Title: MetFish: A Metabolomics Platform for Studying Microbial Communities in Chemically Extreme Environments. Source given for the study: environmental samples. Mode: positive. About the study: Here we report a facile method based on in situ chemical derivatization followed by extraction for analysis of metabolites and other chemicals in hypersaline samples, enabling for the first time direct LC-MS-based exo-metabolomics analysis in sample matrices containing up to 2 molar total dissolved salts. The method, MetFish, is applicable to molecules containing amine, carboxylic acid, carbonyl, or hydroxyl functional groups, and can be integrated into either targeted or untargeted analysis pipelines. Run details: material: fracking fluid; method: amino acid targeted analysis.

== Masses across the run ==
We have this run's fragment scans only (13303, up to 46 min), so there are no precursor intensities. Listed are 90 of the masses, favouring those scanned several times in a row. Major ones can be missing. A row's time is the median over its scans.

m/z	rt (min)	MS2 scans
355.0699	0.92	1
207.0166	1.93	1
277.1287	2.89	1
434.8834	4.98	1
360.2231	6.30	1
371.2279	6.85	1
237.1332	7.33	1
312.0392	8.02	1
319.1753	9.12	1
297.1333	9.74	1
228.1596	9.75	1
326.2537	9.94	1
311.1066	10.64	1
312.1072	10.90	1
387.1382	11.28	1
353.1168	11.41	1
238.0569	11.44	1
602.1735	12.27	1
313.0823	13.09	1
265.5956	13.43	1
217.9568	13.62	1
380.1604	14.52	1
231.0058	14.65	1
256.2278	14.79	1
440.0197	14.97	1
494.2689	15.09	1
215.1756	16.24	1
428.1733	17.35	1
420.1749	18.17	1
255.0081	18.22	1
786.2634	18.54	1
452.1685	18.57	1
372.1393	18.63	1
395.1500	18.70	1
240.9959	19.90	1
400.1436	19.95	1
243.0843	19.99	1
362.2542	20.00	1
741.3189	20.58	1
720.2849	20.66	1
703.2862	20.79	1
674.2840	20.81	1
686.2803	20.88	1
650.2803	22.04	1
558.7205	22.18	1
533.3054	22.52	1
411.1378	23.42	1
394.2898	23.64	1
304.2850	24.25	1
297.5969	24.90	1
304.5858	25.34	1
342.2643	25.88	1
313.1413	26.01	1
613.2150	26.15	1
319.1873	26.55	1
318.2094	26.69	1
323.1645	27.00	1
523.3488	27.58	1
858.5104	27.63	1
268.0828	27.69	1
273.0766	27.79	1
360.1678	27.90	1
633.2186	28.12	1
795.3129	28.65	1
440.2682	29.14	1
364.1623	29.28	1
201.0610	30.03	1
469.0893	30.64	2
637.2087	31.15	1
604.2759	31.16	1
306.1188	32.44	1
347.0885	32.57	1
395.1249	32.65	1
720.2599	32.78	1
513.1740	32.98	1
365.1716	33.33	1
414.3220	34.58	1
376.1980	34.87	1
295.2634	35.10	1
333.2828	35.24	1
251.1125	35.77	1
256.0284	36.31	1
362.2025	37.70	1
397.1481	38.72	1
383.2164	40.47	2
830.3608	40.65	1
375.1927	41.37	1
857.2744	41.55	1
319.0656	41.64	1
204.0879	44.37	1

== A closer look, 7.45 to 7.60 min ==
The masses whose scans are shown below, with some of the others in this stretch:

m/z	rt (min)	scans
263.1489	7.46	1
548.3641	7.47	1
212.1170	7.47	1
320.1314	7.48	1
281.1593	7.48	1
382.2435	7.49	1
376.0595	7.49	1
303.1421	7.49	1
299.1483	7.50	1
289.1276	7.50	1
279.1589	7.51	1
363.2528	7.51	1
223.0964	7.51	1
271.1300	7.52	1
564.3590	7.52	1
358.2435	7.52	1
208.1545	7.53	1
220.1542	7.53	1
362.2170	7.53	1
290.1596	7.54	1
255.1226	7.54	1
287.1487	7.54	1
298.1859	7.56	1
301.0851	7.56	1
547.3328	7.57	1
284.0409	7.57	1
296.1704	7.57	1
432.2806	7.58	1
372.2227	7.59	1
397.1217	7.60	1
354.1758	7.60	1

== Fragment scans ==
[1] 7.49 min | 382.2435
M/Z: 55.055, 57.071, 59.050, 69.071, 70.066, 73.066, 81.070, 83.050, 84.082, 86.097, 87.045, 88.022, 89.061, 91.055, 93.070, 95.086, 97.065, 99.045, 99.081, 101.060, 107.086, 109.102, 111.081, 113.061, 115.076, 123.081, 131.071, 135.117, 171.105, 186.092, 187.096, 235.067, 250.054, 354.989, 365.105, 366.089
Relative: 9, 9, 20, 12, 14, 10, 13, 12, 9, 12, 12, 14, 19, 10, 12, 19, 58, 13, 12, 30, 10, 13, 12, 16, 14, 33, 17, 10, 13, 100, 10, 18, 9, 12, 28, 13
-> Ion formula probably C17H36NO8+.

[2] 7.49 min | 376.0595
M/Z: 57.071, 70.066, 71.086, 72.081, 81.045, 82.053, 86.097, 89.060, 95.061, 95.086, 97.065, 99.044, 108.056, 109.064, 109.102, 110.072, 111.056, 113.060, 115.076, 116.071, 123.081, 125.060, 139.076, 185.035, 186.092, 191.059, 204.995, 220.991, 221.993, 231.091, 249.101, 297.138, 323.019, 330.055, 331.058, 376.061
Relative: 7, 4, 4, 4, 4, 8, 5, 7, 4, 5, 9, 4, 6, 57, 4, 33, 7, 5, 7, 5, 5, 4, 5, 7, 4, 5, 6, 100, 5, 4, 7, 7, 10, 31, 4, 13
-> Losses from the precursor: CH2O2 to 330.055. By mass alone: 115.076 C6H11O2+, 110.072 C5H8N3+, 97.065 C6H9O+, 89.060 C4H9O2+, 57.071 C4H9+. Often a marker: 110.072 (histidine immonium); isomers are possible.

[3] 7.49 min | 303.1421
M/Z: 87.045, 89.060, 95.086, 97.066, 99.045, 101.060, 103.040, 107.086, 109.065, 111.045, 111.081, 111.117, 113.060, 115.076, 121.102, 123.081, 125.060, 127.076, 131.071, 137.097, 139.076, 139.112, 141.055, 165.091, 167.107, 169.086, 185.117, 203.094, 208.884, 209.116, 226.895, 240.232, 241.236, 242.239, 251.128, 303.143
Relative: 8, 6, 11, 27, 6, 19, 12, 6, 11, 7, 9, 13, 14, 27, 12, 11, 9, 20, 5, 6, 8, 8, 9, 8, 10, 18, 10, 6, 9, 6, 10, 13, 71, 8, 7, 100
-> Ion formula probably C12H24NaO7+. This ion alone may not settle the call.

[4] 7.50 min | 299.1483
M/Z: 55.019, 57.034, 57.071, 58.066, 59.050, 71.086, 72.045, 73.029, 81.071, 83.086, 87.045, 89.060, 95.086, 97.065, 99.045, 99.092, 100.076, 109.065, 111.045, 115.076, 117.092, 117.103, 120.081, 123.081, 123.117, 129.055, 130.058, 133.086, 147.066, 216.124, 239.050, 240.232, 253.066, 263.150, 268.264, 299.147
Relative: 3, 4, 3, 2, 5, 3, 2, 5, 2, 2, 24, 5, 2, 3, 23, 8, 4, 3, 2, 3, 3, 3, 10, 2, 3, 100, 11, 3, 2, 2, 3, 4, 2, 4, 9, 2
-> Candidate ion formulas, none certain: C15H23O6+, score 0.12. By mass alone: 129.055 C6H9O3+, 120.081 C8H10N+, 99.092 C5H11N2+, 99.045 C5H7O2+, 87.045 C4H7O2+.

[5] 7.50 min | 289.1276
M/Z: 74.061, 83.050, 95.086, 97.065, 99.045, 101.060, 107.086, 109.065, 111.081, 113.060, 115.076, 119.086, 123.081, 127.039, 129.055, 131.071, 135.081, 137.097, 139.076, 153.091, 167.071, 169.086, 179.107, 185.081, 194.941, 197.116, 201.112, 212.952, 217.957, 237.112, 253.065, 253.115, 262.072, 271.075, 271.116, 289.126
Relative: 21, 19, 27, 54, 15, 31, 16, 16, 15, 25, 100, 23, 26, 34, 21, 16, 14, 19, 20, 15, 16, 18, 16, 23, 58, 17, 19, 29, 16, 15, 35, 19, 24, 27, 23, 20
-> Losses from the precursor: C6H12O6 to 109.065. By mass alone: 127.039 C6H7O3+, 115.076 C6H11O2+, 101.060 C5H9O2+, 97.065 C6H9O+, 95.086 C7H11+.

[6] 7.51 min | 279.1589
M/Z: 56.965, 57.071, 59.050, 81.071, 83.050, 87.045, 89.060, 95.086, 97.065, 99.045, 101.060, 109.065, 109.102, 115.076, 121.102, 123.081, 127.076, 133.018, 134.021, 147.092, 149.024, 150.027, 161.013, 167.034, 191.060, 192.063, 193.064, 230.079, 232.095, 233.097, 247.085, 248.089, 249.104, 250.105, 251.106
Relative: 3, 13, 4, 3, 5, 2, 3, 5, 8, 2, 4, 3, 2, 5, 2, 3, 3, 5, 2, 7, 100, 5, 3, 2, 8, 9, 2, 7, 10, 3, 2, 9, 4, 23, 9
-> C16H23O4+; most likely C16H22O4 as [M+H]+. No structure assigned. Likely class: Benzene and substituted derivatives.
Candidates for C16H22O4 [M+H]+, with the chance of each:
Diisobutyl phthalate, CC(C)COC(=O)c1ccccc1C(=O)OCC(C)C 0.09
Dibutyl phthalate, CCCCOC(=O)c1ccccc1C(=O)OCCCC 0.06
Octyl hydrogen phthalate, CCCCCCCCOC(=O)c1ccccc1C(=O)O 0.04
not listed 0.81

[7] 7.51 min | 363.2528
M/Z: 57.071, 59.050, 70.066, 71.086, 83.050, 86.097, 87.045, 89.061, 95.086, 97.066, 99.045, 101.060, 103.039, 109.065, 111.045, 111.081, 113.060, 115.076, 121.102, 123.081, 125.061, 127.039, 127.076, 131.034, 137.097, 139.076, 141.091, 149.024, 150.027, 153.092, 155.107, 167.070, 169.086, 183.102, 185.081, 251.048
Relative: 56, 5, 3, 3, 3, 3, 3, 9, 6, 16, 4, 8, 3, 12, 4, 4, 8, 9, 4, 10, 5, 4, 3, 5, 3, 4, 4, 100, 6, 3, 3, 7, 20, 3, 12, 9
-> Likely Diheptyl phthalate, CCCCCCCOC(=O)c1ccccc1C(=O)OCCCCCCC or a close isomer (C22H34O4, [M+H]+). Likely class: Benzene and substituted derivatives.
Candidates for C22H34O4 [M+H]+, with the chance of each:
Diheptyl phthalate, CCCCCCCOC(=O)c1ccccc1C(=O)OCCCCCCC 0.45
Diisoheptyl phthalate, CC(C)CCCCOC(=O)c1ccccc1C(=O)OCCCCC(C)C 0.24
bis(3-ethylpentan-3-yl) benzene-1,2-dicarboxylate, CCC(CC)(CC)OC(=O)c1ccccc1C(=O)OC(CC)(CC)CC 0.05
bis(2-ethylpentyl) benzene-1,2-dicarboxylate, CCCC(CC)COC(=O)c1ccccc1C(=O)OCC(CC)CCC 0.04
not listed 0.22

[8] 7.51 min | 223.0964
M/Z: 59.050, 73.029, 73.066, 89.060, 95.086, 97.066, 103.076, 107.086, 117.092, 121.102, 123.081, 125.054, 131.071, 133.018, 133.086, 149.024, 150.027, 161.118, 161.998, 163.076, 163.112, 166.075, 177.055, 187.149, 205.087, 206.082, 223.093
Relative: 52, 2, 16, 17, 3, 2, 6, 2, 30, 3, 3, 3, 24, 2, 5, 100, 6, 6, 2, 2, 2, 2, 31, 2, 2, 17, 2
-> Composition C12H15O4+; not identified further.

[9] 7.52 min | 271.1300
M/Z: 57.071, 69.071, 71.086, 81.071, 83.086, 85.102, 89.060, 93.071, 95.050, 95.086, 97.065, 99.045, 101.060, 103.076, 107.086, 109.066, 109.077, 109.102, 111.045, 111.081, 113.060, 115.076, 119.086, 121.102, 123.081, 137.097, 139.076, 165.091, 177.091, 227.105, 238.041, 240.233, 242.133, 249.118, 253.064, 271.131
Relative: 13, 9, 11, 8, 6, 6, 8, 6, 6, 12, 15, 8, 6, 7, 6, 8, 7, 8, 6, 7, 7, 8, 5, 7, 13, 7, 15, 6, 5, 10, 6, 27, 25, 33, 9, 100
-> Losses from the precursor: C6H10O5 to 109.077. By mass alone: 123.081 C8H11O+, 97.065 C6H9O+, 95.086 C7H11+, 71.086 C5H11+, 57.071 C4H9+.

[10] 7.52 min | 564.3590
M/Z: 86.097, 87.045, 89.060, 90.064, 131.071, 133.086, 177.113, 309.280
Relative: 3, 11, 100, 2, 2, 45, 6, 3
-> Tentative: dodecaethylene glycol (C24H50O13, [M+NH4]+), OCCOCCOCCOCCOCCOCCOCCOCCOCCOCCOCCOCCO, or a close isomer. Compound class: Organic oxygen compounds / Organooxygen compounds.

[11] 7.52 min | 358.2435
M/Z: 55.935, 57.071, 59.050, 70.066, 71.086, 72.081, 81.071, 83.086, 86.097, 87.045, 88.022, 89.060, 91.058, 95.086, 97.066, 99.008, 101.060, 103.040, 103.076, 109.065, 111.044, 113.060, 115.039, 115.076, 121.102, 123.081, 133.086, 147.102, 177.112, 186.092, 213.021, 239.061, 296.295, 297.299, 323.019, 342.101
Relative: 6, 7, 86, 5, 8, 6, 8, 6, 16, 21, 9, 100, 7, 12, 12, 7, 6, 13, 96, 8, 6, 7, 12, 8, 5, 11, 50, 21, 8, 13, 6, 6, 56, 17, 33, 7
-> Ion formula probably C15H36NO8+.
Candidates for C15H32O8 [M+NH4]+, with the chance of each:
COCCOCCOCCOCCOCCOCCOCCO 0.45
not listed 0.55

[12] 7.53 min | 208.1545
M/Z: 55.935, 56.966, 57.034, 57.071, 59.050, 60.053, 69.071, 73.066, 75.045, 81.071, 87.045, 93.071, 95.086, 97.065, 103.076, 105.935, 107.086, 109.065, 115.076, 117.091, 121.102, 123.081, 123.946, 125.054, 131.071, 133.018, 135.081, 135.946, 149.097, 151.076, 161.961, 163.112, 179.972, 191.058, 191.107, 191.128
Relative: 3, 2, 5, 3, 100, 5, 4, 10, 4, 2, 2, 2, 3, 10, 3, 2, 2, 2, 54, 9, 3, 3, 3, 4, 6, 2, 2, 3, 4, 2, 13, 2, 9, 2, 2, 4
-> C9H22NO4+; most likely C9H18O4 as [M+NH4]+. No structure assigned.

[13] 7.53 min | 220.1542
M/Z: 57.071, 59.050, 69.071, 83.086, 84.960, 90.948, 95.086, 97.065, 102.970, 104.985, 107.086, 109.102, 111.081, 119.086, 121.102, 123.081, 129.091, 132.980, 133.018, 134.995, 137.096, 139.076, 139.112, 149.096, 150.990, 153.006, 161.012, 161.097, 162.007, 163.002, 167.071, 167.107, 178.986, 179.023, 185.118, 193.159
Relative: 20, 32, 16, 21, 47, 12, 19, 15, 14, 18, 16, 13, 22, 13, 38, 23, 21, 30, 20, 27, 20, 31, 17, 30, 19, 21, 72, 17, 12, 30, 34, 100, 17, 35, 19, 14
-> Ion formula probably C10H22NO4+.

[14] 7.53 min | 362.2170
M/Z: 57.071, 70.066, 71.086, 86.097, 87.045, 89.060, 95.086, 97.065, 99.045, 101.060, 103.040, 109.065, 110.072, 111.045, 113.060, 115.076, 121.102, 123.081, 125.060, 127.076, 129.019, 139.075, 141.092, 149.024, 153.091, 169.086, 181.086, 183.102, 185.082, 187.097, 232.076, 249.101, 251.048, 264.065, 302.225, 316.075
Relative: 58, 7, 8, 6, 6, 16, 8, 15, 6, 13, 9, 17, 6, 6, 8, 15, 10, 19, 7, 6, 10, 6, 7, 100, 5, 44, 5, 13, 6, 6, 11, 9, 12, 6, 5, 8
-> Ion formula probably C17H32NO7+.

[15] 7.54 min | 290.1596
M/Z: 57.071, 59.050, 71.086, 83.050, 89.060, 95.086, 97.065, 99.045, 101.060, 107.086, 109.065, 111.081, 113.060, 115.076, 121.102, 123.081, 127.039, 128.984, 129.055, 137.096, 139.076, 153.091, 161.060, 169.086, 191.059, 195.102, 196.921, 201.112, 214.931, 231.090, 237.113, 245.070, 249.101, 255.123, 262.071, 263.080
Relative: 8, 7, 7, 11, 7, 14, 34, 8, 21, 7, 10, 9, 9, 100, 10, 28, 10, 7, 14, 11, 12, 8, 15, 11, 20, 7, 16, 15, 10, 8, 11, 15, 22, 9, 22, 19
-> C13H24NO6+; most likely C13H20O6 as [M+NH4]+. No structure assigned. This scan alone may not settle the call.
Candidates for C13H20O6 [M+NH4]+, with the chance of each:
6,8-dioxotridecanedioic acid, O=C(O)CCCCC(=O)CC(=O)CCCCC(=O)O 0.04
CCC1CC(=O)OC(C)CC(=O)OC(C)CC(=O)O1 0.03
CC(C)(CC(=O)CC(=O)CC(C)(C)C(=O)O)C(=O)O (in silico) 0.03
not listed 0.90

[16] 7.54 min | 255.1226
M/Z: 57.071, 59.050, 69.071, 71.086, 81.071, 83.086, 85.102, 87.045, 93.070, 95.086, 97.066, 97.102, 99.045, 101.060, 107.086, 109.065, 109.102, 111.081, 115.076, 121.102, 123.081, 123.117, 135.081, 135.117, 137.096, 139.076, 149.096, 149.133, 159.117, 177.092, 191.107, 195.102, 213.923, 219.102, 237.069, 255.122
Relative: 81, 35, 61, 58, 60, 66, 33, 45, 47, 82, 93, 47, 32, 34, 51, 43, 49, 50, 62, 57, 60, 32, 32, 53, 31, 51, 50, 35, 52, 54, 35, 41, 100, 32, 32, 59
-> Losses from the precursor: C2H4O2 to 195.102, C5H8O4 to 123.081, C6H10O4 to 109.065, C6H10O5 to 93.070. By mass alone: 115.076 C6H11O2+, 97.066 C6H9O+, 95.086 C7H11+, 83.086 C6H11+, 57.071 C4H9+.

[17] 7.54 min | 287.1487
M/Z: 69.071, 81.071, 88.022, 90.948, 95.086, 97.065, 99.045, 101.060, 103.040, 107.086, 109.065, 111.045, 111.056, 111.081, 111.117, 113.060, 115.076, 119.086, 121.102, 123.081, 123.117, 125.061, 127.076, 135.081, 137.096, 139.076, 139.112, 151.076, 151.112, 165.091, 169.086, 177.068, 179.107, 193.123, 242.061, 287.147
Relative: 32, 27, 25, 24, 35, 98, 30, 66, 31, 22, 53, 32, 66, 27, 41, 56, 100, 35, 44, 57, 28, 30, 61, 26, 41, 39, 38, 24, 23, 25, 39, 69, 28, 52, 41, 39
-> Losses from the precursor: C6H8O6 to 111.117, C6H12O6 to 107.086. By mass alone: 127.076 C7H11O2+, 115.076 C6H11O2+, 111.056 C5H7N2O+, 101.060 C5H9O2+, 97.065 C6H9O+.

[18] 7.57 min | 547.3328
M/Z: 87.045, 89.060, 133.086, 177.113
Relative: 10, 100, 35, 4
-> Elutes with scan 10, and the two masses fit one molecule, C24H50O13, as [M+NH4]+ there and [M+H]+ here. Likely dodecaethylene glycol, OCCOCCOCCOCCOCCOCCOCCOCCOCCOCCOCCOCCO (C24H50O13, [M+H]+). Likely class: Organooxygen compounds.
Candidates for C24H50O13 [M+H]+, with the chance of each:
dodecaethylene glycol, OCCOCCOCCOCCOCCOCCOCCOCCOCCOCCOCCOCCO 0.84
not listed 0.16

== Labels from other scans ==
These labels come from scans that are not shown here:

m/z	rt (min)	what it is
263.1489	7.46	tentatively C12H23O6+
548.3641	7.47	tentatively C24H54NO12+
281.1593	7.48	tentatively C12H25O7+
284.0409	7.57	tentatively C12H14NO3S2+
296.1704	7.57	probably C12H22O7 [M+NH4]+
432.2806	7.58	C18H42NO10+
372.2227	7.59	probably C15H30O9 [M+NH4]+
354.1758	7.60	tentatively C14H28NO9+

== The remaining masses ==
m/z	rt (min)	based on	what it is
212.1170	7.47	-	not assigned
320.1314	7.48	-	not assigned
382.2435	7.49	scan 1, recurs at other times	tentatively C17H36NO8+ (perhaps background, or a peak's tail)
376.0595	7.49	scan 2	not assigned
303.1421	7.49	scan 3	tentatively C12H24NaO7+
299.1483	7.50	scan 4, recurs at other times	not assigned (perhaps background, or a peak's tail)
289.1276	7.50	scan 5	not assigned
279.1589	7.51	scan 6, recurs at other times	probably C16H22O4 [M+H]+ (perhaps background, or a peak's tail)
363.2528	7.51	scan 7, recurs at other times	likely Diheptyl phthalate or an isomer, C22H34O4 [M+H]+, usually a lab contaminant (perhaps background, or a peak's tail)
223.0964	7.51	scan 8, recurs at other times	C12H15O4+ (perhaps background, or a peak's tail)
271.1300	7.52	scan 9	not assigned
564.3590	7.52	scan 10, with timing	probably [M+NH4]+ of the molecule that gives 547.3328 (likely dodecaethylene glycol), usually a lab contaminant
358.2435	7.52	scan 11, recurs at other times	tentatively C15H36NO8+ (perhaps background, or a peak's tail)
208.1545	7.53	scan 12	probably C9H18O4 [M+NH4]+
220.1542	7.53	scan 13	tentatively C10H22NO4+
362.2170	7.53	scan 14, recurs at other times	tentatively C17H32NO7+ (perhaps background, or a peak's tail)
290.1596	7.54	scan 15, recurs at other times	probably C13H20O6 [M+NH4]+ (perhaps background, or a peak's tail)
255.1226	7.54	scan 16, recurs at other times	not assigned (perhaps background, or a peak's tail)
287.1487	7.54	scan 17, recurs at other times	not assigned (perhaps background, or a peak's tail)
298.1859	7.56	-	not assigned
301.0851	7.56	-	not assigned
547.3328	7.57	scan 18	likely dodecaethylene glycol, C24H50O13 [M+H]+, usually a lab contaminant
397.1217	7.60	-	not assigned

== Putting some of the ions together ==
- At 7.57 min, 2 masses probably come from one molecule, likely dodecaethylene glycol (C24H50O13), usually a lab contaminant: 547.3328 [M+H]+ and 564.3590 [M+NH4]+.